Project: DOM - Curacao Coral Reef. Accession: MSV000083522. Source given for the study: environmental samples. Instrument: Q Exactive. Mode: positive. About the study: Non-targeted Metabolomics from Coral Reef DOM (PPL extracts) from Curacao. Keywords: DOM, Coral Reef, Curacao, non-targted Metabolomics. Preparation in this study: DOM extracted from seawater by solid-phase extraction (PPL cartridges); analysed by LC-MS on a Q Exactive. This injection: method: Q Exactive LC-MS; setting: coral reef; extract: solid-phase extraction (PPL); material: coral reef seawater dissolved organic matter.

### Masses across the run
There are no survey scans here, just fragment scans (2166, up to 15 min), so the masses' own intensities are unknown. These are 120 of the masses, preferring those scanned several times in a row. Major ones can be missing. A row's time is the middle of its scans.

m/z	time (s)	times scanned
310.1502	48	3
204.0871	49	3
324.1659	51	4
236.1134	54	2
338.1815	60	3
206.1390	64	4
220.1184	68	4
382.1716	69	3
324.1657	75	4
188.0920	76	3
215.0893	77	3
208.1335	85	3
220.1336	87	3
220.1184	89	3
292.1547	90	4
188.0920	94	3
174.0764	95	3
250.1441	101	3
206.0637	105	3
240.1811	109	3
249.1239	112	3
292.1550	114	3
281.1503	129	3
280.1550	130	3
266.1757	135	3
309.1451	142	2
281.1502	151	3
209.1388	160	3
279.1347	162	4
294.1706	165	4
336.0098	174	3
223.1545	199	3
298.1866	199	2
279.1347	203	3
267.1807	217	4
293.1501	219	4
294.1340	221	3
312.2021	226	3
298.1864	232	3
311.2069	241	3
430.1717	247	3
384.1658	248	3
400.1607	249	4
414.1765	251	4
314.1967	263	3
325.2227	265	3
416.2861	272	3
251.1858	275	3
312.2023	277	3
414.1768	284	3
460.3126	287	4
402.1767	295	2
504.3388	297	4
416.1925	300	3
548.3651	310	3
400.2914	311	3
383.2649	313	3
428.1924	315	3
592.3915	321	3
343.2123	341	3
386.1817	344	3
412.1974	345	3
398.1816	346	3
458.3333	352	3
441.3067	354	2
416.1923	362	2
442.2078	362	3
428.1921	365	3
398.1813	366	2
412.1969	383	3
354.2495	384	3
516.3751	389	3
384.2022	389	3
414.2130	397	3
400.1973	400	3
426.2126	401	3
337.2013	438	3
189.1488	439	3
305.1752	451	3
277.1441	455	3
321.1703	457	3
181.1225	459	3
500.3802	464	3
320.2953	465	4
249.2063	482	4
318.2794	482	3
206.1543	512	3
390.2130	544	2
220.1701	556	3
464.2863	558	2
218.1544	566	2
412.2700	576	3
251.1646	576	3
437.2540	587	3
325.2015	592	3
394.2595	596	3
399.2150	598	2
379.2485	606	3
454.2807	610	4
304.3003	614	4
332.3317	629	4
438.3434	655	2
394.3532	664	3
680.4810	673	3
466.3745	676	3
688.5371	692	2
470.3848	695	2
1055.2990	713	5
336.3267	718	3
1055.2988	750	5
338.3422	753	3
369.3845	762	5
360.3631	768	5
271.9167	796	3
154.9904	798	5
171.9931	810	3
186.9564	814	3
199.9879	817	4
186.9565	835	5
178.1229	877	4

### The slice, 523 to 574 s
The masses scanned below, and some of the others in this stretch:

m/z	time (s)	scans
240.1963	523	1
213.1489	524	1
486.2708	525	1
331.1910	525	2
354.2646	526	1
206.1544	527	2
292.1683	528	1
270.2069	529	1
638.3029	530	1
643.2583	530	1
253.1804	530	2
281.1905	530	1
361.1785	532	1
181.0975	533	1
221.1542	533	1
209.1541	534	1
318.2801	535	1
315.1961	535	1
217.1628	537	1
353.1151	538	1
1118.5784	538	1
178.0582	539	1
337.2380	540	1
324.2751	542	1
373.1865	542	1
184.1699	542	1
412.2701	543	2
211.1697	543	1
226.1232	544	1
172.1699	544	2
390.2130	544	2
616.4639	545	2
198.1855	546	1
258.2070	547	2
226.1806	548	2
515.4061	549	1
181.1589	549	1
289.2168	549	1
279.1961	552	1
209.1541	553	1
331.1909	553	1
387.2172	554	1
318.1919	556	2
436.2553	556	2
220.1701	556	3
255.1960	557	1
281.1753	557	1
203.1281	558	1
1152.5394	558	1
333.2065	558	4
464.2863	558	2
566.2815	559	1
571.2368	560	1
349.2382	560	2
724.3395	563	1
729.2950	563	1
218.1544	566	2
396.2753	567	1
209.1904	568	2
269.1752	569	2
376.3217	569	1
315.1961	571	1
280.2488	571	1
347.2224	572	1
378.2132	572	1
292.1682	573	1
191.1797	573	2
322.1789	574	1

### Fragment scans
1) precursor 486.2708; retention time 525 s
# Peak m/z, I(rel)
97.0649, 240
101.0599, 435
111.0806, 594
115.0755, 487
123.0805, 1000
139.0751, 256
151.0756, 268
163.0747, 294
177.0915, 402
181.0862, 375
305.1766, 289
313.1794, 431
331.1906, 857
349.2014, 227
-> C24H40NO9+; most likely C24H36O9 as [M+NH4]+. No structure assigned. (p = 0.97).
Peak formulas, by exact mass:
  349.2014: C20H29O5+
  181.0862: C10H13O3+
  177.0915: C11H13O2+
  163.0747: C10H11O2+
  151.0756: C9H11O2+
  139.0751: C8H11O2+
  123.0805: C8H11O+
  115.0755: C6H11O2+
  111.0806: C7H11O+
  101.0599: C5H9O2+
  97.0649: C6H9O+

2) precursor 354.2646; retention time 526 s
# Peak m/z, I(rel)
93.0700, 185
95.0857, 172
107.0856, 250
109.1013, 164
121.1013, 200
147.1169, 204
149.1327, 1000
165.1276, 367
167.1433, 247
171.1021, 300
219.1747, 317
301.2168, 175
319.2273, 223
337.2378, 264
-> C20H36NO4+; most likely C20H32O4 as [M+NH4]+. No structure assigned. (p = 0.99).
Peak formulas, by exact mass:
  337.2378: C20H33O4+ (NH3 lost)
  319.2273: C20H31O3+ (H2O + NH3 lost)
  301.2168: C20H29O2+ (2 H2O + NH3 lost)
  219.1747: C15H23O+
  171.1021: C9H15O3+
  167.1433: C11H19O+
  165.1276: C11H17O+
  149.1327: C11H17+
  147.1169: C11H15+
  121.1013: C9H13+
  109.1013: C8H13+
  107.0856: C8H11+
  95.0857: C7H11+
  93.0700: C7H9+

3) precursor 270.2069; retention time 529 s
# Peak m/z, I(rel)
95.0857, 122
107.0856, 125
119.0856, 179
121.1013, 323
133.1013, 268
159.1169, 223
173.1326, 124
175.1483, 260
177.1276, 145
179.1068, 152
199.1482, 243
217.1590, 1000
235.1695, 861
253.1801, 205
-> C15H28NO3+; most likely C15H24O3 as [M+NH4]+. No structure assigned. (p = 1.00).
Peak formulas, by exact mass:
  253.1801: C15H25O3+ (NH3 lost)
  235.1695: C15H23O2+ (H2O + NH3 lost)
  217.1590: C15H21O+ (2 H2O + NH3 lost)
  199.1482: C15H19+
  177.1276: C12H17O+
  175.1483: C13H19+
  173.1326: C13H17+
  159.1169: C12H15+
  133.1013: C10H13+
  121.1013: C9H13+
  119.0856: C9H11+
  107.0856: C8H11+
  95.0857: C7H11+

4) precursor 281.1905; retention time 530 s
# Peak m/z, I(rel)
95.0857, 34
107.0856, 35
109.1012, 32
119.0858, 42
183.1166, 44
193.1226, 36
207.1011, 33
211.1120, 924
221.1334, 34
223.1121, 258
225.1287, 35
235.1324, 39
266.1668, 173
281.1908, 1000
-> Composition C20H25O+; not identified further. (p = 1.00).
Peak formulas, by exact mass:
  281.1908: C20H25O+ precursor
  266.1668: C19H22O+•
  223.1121: C16H15O+ (C4H10 lost)
  211.1120: C15H15O+ (C5H10 lost)
  183.1166: C14H15+ (C6H10O lost)
  119.0858: C9H11+

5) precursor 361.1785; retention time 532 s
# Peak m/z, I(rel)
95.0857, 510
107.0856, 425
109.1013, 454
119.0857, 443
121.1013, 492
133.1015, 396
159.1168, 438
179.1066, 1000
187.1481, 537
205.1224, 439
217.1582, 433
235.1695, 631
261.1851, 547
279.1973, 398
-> Formula candidates: C17H30O6P+, score 0.60. If right, neutral C17H29O6P, [M+H]+. Assuming C17H30O6P+: assigned product ions: 261.1851 C17H25O2+, 235.1695 C15H23O2+, 217.1582 C15H21O+, 205.1224 C13H17O2+, 187.1481 C14H19+, 179.1066 C11H15O2+, 159.1168 C12H15+, 133.1015 C10H13+, 121.1013 C9H13+, 119.0857 C9H11+, 109.1013 C8H13+, 107.0856 C8H11+, 95.0857 C7H11+.

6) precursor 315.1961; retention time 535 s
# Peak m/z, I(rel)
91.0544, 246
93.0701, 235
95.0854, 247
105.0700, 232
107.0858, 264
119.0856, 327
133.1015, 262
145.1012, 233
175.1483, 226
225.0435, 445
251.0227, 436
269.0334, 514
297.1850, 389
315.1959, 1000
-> Composition C20H27O3+; not identified further. (p = 1.00).
Peak formulas, by exact mass:
  315.1959: C20H27O3+ precursor
  297.1850: C20H25O2+ (H2O lost)
  175.1483: C13H19+
  145.1012: C11H13+
  133.1015: C10H13+
  119.0856: C9H11+
  107.0858: C8H11+
  105.0700: C8H9+
  95.0854: C7H11+
  93.0701: C7H9+
  91.0544: C7H7+
Ranked candidates for C20H26O3 [M+H]+:
  4-Oxoretinoic acid, CC(C=CC1=C(C)C(=O)CCC1(C)C)=CC=CC(C)=CC(=O)O: 0.12
  not listed: 0.88

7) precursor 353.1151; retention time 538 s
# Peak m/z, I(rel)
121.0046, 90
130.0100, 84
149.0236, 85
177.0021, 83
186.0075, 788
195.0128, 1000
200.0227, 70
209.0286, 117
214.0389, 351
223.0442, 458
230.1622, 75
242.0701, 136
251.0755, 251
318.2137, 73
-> Probably not a sample metabolite as such: calcium adduct ion, CaC15H23NO6+. (p = 0.86)

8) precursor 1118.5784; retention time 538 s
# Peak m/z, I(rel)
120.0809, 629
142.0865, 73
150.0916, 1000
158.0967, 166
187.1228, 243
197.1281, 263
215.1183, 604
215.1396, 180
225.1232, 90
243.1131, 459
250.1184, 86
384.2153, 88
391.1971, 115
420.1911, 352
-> Low-mass fragments fit 158.0967 C11H12N+, 150.0916 C9H12NO+, 142.0865 C7H12NO2+, 120.0809 C8H10N+. Commonly read as 120.0809 (phenylalanine immonium), though other structures fit.

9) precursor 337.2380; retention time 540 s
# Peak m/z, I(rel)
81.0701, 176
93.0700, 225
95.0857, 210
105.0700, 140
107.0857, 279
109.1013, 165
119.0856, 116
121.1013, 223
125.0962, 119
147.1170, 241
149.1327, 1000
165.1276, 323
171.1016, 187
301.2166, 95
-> Composition C20H33O4+; not identified further. (p = 1.00).
Peak formulas, by exact mass:
  301.2166: C20H29O2+ (2 H2O lost)
  171.1016: C9H15O3+
  165.1276: C11H17O+
  149.1327: C11H17+
  147.1170: C11H15+
  125.0962: C8H13O+
  121.1013: C9H13+
  119.0856: C9H11+
  109.1013: C8H13+
  107.0857: C8H11+
  105.0700: C8H9+
  95.0857: C7H11+
  93.0700: C7H9+
  81.0701: C6H9+

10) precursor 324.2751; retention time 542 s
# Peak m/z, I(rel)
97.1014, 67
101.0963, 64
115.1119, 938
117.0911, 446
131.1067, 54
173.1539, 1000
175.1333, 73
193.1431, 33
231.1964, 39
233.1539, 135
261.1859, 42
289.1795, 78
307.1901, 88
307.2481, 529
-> C16H38NO5+; most likely C16H34O5 as [M+NH4]+. No structure assigned. (p = 0.97). Likely class: Organooxygen compounds.
Peak formulas, by exact mass:
  307.2481: C16H35O5+ (NH3 lost)
  175.1333: C9H19O3+
  173.1539: C10H21O2+
  131.1067: C7H15O2+
  117.0911: C6H13O2+
  115.1119: C7H15O+
  101.0963: C6H13O+
  97.1014: C7H13+
Ranked candidates for C16H34O5 [M+NH4]+:
  CCCCOCC(C)OCC(C)OCC(C)OCC(C)O: 0.45
  3-[3-[3-(3-butoxypropoxy)propoxy]propoxy]propan-1-ol, CCCCOCCCOCCCOCCCOCCCO: 0.16
  2-[2-[2-(2-butoxypropoxy)propoxy]propoxy]propan-1-ol, CCCCOC(C)COC(C)COC(C)COC(C)CO: 0.04
  not listed: 0.35

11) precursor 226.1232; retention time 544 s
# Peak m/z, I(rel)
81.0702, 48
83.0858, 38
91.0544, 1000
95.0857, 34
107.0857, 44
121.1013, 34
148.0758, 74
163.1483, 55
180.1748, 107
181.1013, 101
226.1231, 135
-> Composition C15H16NO+; not identified further. (p = 1.00).
Peak formulas, by exact mass:
  226.1231: C15H16NO+ precursor
  181.1013: C14H13+ (CH3NO lost)
  148.0758: C9H10NO+ (C6H6 lost)
  107.0857: C8H11+
  91.0544: C7H7+
  81.0702: C6H9+

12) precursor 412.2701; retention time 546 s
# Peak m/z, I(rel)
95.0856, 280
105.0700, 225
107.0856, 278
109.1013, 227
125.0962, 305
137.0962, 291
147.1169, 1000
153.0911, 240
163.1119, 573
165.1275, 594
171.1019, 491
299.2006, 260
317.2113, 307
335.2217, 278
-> C22H38NO6+; most likely C22H34O6 as [M+NH4]+. No structure assigned. (p = 0.98).
Peak formulas, by exact mass:
  335.2217: C20H31O4+ (C2H7NO2 lost)
  317.2113: C20H29O3+
  299.2006: C20H27O2+
  171.1019: C9H15O3+
  165.1275: C11H17O+
  163.1119: C11H15O+
  153.0911: C9H13O2+
  147.1169: C11H15+
  137.0962: C9H13O+
  125.0962: C8H13O+
  109.1013: C8H13+
  107.0856: C8H11+
  105.0700: C8H9+
  95.0856: C7H11+

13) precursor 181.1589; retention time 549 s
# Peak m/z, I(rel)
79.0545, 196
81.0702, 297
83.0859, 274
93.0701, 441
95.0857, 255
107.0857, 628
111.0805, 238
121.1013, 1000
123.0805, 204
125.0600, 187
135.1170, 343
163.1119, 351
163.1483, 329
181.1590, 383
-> Composition C12H21O+; not identified further. (p = 1.00).
Peak formulas, by exact mass:
  181.1590: C12H21O+ precursor
  163.1483: C12H19+ (H2O lost)
  135.1170: C10H15+ (C2H6O lost)
  123.0805: C8H11O+ (C4H10 lost)
  121.1013: C9H13+ (C3H8O lost)
  111.0805: C7H11O+ (C5H10 lost)
  107.0857: C8H11+ (C4H10O lost)
  95.0857: C7H11+ (C5H10O lost)
  93.0701: C7H9+ (C5H12O lost)
  83.0859: C6H11+ (C6H10O lost)
  81.0702: C6H9+
  79.0545: C6H7+

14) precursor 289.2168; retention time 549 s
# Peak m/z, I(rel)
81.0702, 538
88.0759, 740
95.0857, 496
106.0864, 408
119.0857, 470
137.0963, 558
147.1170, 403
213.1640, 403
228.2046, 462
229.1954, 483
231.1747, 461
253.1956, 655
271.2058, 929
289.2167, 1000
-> Composition C19H29O2+; not identified further. (p = 1.00).
Peak formulas, by exact mass:
  289.2167: C19H29O2+ precursor
  271.2058: C19H27O+ (H2O lost)
  253.1956: C19H25+ (2 H2O lost)
  231.1747: C16H23O+ (C3H6O lost)
  229.1954: C17H25+ (C2H4O2 lost)
  213.1640: C16H21+ (C3H8O2 lost)
  147.1170: C11H15+
  137.0963: C9H13O+
  119.0857: C9H11+
  95.0857: C7H11+
  81.0702: C6H9+
Ranked candidates for C19H28O2 [M+H]+:
  androstanedione, CC12CCC3C(CCC4CC(=O)CCC43C)C1CCC2=O: 0.14
  not listed: 0.86

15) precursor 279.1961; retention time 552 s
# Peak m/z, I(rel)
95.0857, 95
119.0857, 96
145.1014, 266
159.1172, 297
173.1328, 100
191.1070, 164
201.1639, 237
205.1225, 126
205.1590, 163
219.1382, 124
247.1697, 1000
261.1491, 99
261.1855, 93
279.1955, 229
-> Composition C17H27O3+; not identified further. (p = 1.00).
Peak formulas, by exact mass:
  279.1955: C17H27O3+ precursor
  261.1855: C17H25O2+ (H2O lost)
  247.1697: C16H23O2+ (CH4O lost)
  219.1382: C14H19O2+ (C3H8O lost)
  205.1590: C14H21O+ (C3H6O2 lost)
  205.1225: C13H17O2+ (C4H10O lost)
  201.1639: C15H21+ (C2H6O3 lost)
  191.1070: C12H15O2+ (C5H12O lost)
  173.1328: C13H17+
  159.1172: C12H15+
  145.1014: C11H13+
  119.0857: C9H11+
  95.0857: C7H11+

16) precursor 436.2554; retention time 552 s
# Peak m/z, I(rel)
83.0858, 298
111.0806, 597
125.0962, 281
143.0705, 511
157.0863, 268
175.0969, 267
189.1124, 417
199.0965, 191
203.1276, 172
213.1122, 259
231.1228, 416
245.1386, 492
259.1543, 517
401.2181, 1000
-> Ion formula probably C20H38NO9+.
Peak formulas, by exact mass:
  401.2181: C20H33O8+ (H2O + NH3 lost)
  259.1543: C13H23O5+
  245.1386: C12H21O5+
  231.1228: C11H19O5+
  213.1122: C11H17O4+
  203.1276: C10H19O4+
  199.0965: C10H15O4+
  189.1124: C9H17O4+
  175.0969: C8H15O4+
  157.0863: C8H13O3+
  143.0705: C7H11O3+
  125.0962: C8H13O+
  111.0806: C7H11O+
  83.0858: C6H11+

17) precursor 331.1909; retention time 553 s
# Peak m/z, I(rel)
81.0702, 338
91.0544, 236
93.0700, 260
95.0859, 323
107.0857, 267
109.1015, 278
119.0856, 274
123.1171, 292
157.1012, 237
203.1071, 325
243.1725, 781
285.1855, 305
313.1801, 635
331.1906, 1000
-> Composition C20H27O4+; not identified further. (p = 0.99).
Peak formulas, by exact mass:
  331.1906: C20H27O4+ precursor
  313.1801: C20H25O3+ (H2O lost)
  285.1855: C19H25O2+ (CH2O2 lost)
  203.1071: C13H15O2+
  157.1012: C12H13+
  123.1171: C9H15+
  119.0856: C9H11+
  109.1015: C8H13+
  107.0857: C8H11+
  95.0859: C7H11+
  93.0700: C7H9+
  91.0544: C7H7+
  81.0702: C6H9+

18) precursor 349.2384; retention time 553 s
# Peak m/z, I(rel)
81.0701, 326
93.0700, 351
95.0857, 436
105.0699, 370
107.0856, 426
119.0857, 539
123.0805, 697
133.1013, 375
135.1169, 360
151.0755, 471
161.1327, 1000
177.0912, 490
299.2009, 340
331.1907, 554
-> C21H33O4+; most likely C21H32O4 as [M+H]+. No structure assigned. (p = 0.86).
Peak formulas, by exact mass:
  299.2009: C20H27O2+
  177.0912: C11H13O2+
  161.1327: C12H17+
  151.0755: C9H11O2+
  135.1169: C10H15+
  133.1013: C10H13+
  123.0805: C8H11O+
  119.0857: C9H11+
  107.0856: C8H11+
  105.0699: C8H9+
  95.0857: C7H11+
  93.0700: C7H9+
  81.0701: C6H9+

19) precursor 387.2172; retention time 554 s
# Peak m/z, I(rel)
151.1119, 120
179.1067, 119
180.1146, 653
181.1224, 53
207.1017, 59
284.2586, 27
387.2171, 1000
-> Composition C23H31O5+; not identified further. (p = 0.99). Likely class: Pyrans.
Peak formulas, by exact mass:
  387.2171: C23H31O5+ precursor
  207.1017: C12H15O3+
  181.1224: C11H17O2+
  180.1146: C11H16O2+•
  179.1067: C11H15O2+
  151.1119: C10H15O+

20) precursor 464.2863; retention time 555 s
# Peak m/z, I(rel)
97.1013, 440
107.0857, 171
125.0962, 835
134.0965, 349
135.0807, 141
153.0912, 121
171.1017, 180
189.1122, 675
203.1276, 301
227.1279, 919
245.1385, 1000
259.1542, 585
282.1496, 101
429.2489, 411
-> Composition C22H42NO9+; not identified further. (p = 1.00).
Peak formulas, by exact mass:
  429.2489: C22H37O8+ (H2O + NH3 lost)
  259.1542: C13H23O5+
  245.1385: C12H21O5+
  227.1279: C12H19O4+
  203.1276: C10H19O4+
  189.1122: C9H17O4+
  171.1017: C9H15O3+
  153.0912: C9H13O2+
  135.0807: C9H11O+
  125.0962: C8H13O+
  107.0857: C8H11+
  97.1013: C7H13+

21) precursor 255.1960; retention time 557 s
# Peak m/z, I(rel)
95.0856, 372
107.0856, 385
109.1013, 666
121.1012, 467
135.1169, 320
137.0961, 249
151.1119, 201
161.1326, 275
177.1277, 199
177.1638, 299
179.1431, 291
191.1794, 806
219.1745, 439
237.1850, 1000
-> Composition C15H27O3+; not identified further. (p = 1.00).
Peak formulas, by exact mass:
  237.1850: C15H25O2+ (H2O lost)
  219.1745: C15H23O+ (2 H2O lost)
  191.1794: C14H23+ (CH2O2 + H2O lost)
  179.1431: C12H19O+ (C3H8O2 lost)
  177.1638: C13H21+ (C2H6O3 lost)
  177.1277: C12H17O+
  161.1326: C12H17+
  151.1119: C10H15O+
  137.0961: C9H13O+
  135.1169: C10H15+
  121.1012: C9H13+
  109.1013: C8H13+
  107.0856: C8H11+
  95.0856: C7H11+

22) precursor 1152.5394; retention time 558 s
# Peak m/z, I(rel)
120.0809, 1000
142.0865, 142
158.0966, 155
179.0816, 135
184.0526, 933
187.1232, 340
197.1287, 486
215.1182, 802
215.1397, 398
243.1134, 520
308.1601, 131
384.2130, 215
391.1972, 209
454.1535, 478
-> Low-mass fragments fit 158.0966 C11H12N+, 142.0865 C7H12NO2+, 120.0809 C8H10N+. Commonly read as 120.0809 (phenylalanine immonium), though other structures fit.

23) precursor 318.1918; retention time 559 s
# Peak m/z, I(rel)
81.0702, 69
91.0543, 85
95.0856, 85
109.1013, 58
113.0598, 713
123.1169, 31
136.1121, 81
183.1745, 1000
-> C15H28NO6+; most likely C15H24O6 as [M+NH4]+. No structure assigned. (p = 0.92).
Peak formulas, by exact mass:
  183.1745: C12H23O+
  113.0598: C6H9O2+
  109.1013: C8H13+
  95.0856: C7H11+
  91.0543: C7H7+
  81.0702: C6H9+

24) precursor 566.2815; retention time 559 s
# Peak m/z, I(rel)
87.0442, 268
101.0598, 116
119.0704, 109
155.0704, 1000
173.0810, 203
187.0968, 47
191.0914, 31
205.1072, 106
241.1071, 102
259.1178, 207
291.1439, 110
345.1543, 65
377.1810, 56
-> C25H44NO13+; most likely C25H40O13 as [M+NH4]+. No structure assigned. (p = 0.99). Likely class: Carboxylic acids and derivatives.
Peak formulas, by exact mass:
  377.1810: C17H29O9+
  345.1543: C16H25O8+
  291.1439: C13H23O7+
  259.1178: C12H19O6+
  241.1071: C12H17O5+
  205.1072: C9H17O5+
  187.0968: C9H15O4+
  173.0810: C8H13O4+
  155.0704: C8H11O3+
  119.0704: C5H11O3+
  101.0598: C5H9O2+
  87.0442: C4H7O2+
Ranked candidates for C25H40O13 [M+NH4]+:
  COC(=O)CC(C)OC(=O)CC(C)OC(=O)CC(C)OC(=O)CC(C)OC(=O)CC(C)OC(=O)CC(C)O (in silico): 0.16
  not listed: 0.84

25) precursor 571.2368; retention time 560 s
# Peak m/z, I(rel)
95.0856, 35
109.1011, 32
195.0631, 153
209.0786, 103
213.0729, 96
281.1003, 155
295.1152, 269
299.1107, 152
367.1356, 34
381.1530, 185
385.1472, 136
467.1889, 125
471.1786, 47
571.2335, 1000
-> Comes out with scan 24, and the two masses fit one molecule, C25H40O13, as [M+NH4]+ there and [M+Na]+ here. The ion is then C25H40NaO13+.
Peak formulas, by exact mass:
  571.2335: C25H40NaO13+ precursor
  467.1889: C21H32NaO10+
  385.1472: C16H26NaO9+
  381.1530: C17H26NaO8+
  367.1356: C16H24NaO8+
  299.1107: C12H20NaO7+
  295.1152: C13H20NaO6+
  281.1003: C12H18NaO6+
  213.0729: C8H14NaO5+
  209.0786: C9H14NaO4+
  195.0631: C8H12NaO4+
  109.1011: C8H13+
  95.0856: C7H11+
Ranked candidates for C25H40O13 [M+Na]+:
  COC(=O)CC(C)OC(=O)CC(C)OC(=O)CC(C)OC(=O)CC(C)OC(=O)CC(C)OC(=O)CC(C)O (in silico): 0.18
  CCC(O)C(=O)OC(CC)C(=O)OC(CC)C(=O)OC(CC)C(=O)OC(CC)C(=O)OC(CC)C(=O)OC: 0.04
  not listed: 0.78

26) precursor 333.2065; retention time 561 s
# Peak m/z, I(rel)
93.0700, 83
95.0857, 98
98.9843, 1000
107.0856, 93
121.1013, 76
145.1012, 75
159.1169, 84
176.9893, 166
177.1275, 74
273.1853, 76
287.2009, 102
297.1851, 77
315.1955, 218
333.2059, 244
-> Composition C20H29O4+; not identified further. Some main peaks are unassigned, so the spectrum may be mixed.

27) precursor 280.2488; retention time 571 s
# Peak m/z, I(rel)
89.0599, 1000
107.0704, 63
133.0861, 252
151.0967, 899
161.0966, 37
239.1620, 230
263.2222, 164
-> Tentatively 2-[2-(2-octoxyethoxy)ethoxy]ethanol, CCCCCCCCOCCOCCOCCO or a related isomer (C14H30O4, [M+NH4]+). (p = 0.52). Likely class: Organooxygen compounds.
Peak formulas, by exact mass:
  263.2222: C14H31O4+ (NH3 lost)
  151.0967: C6H15O4+
  107.0704: C4H11O3+
Ranked candidates for C14H30O4 [M+NH4]+:
  2-[2-(2-octoxyethoxy)ethoxy]ethanol, CCCCCCCCOCCOCCOCCO: 0.43
  not listed: 0.57

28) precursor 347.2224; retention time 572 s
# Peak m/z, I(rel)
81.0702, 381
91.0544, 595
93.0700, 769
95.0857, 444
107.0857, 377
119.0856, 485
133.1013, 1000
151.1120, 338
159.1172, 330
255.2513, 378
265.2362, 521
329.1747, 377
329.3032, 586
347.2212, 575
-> C21H31O4+; most likely C21H30O4 as [M+H]+. No structure assigned. (p = 0.83).
Peak formulas, by exact mass:
  347.2212: C21H31O4+ precursor
  159.1172: C12H15+
  151.1120: C10H15O+
  133.1013: C10H13+
  119.0856: C9H11+
  107.0857: C8H11+
  95.0857: C7H11+
  93.0700: C7H9+
  91.0544: C7H7+
  81.0702: C6H9+

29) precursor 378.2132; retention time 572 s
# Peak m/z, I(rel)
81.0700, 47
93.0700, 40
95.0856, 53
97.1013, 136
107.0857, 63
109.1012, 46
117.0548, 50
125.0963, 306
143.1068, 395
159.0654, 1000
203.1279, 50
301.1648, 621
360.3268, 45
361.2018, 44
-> C17H32NO8+; most likely C17H28O8 as [M+NH4]+. No structure assigned. (p = 0.99). Likely class: Glycerolipids.
Peak formulas, by exact mass:
  301.1648: C15H25O6+ (C2H7NO2 lost)
  203.1279: C10H19O4+
  159.0654: C7H11O4+
  143.1068: C8H15O2+
  125.0963: C8H13O+
  117.0548: C5H9O3+
  109.1012: C8H13+
  107.0857: C8H11+
  97.1013: C7H13+
  95.0856: C7H11+
  93.0700: C7H9+
  81.0700: C6H9+

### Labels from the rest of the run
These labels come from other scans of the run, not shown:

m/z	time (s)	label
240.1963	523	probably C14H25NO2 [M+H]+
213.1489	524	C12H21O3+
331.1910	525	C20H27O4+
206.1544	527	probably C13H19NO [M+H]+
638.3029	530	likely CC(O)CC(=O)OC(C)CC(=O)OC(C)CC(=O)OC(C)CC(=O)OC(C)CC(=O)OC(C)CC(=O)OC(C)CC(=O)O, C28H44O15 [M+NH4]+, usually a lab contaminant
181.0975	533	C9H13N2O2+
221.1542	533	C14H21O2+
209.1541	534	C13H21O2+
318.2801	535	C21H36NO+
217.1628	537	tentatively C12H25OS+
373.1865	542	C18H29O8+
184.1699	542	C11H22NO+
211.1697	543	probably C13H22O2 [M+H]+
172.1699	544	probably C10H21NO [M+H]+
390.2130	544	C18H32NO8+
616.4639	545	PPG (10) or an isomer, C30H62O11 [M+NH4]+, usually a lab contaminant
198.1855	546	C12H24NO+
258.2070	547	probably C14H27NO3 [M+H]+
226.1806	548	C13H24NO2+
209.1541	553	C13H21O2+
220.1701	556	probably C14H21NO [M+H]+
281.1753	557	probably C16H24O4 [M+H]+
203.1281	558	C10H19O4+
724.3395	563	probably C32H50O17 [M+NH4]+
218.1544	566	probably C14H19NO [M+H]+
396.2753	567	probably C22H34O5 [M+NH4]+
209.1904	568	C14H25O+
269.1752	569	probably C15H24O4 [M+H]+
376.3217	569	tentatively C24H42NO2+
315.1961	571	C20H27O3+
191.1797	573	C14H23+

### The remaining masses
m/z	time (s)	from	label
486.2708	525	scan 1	probably C24H36O9 [M+NH4]+
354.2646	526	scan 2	probably C20H32O4 [M+NH4]+
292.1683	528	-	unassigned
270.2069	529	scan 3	probably C15H24O3 [M+NH4]+
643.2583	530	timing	probably [M+Na]+ of the molecule that gives 638.3029 (C28H44O15), usually a lab contaminant
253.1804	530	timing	probably [M+H]+ of the molecule that gives 270.2069 (C15H24O3)
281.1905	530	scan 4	C20H25O+
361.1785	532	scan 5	unassigned
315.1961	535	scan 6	C20H27O3+
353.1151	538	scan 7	probably a calcium adduct ion
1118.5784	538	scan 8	unassigned
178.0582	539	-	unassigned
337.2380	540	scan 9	C20H33O4+
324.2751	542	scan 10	probably C16H34O5 [M+NH4]+
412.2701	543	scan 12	probably C22H34O6 [M+NH4]+
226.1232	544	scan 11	C15H16NO+
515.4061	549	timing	probably [2M+H]+ of the molecule that gives 258.2070 (C14H27NO3)
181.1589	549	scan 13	C12H21O+
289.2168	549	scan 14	C19H29O2+
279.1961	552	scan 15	C17H27O3+
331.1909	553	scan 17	C20H27O4+
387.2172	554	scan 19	C23H31O5+
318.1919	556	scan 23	probably C15H24O6 [M+NH4]+
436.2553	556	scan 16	tentatively C20H38NO9+
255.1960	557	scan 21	C15H27O3+
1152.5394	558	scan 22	unassigned
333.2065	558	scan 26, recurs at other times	probably C20H29O4+ (the spectrum may be mixed) (perhaps background, or a peak's tail)
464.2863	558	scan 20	C22H42NO9+
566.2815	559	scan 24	probably C25H40O13 [M+NH4]+
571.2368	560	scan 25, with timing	probably [M+Na]+ of the molecule that gives 566.2815 (C25H40O13)
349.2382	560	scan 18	probably C21H32O4 [M+H]+
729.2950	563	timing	probably [M+Na]+ of the molecule that gives 724.3395 (C32H50O17)
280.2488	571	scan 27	tentatively 2-[2-(2-octoxyethoxy)ethoxy]ethanol or an isomer, C14H30O4 [M+NH4]+, usually a lab contaminant
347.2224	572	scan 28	probably C21H30O4 [M+H]+
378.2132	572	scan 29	probably C17H28O8 [M+NH4]+
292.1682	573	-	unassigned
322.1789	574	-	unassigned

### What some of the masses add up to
- At 529 s, 2 masses probably come from one molecule, C15H24O3: 270.2069 [M+NH4]+ and 253.1804 [M+H]+.
- At 530 s, 2 masses probably come from one molecule, likely CC(O)CC(=O)OC(C)CC(=O)OC(C)CC(=O)OC(C)CC(=O)OC(C)CC(=O)OC(C)CC(=O)OC(C)CC(=O)O (C28H44O15), usually a lab contaminant: 638.3029 [M+NH4]+ and 643.2583 [M+Na]+.
- At 547 s, 2 masses probably come from one molecule, C14H27NO3: 258.2070 [M+H]+ and 515.4061 [2M+H]+.
- At 559 s, 2 masses probably come from one molecule, C25H40O13: 566.2815 [M+NH4]+ and 571.2368 [M+Na]+.
- At 563 s, 2 masses probably come from one molecule, C32H50O17: 724.3395 [M+NH4]+ and 729.2950 [M+Na]+.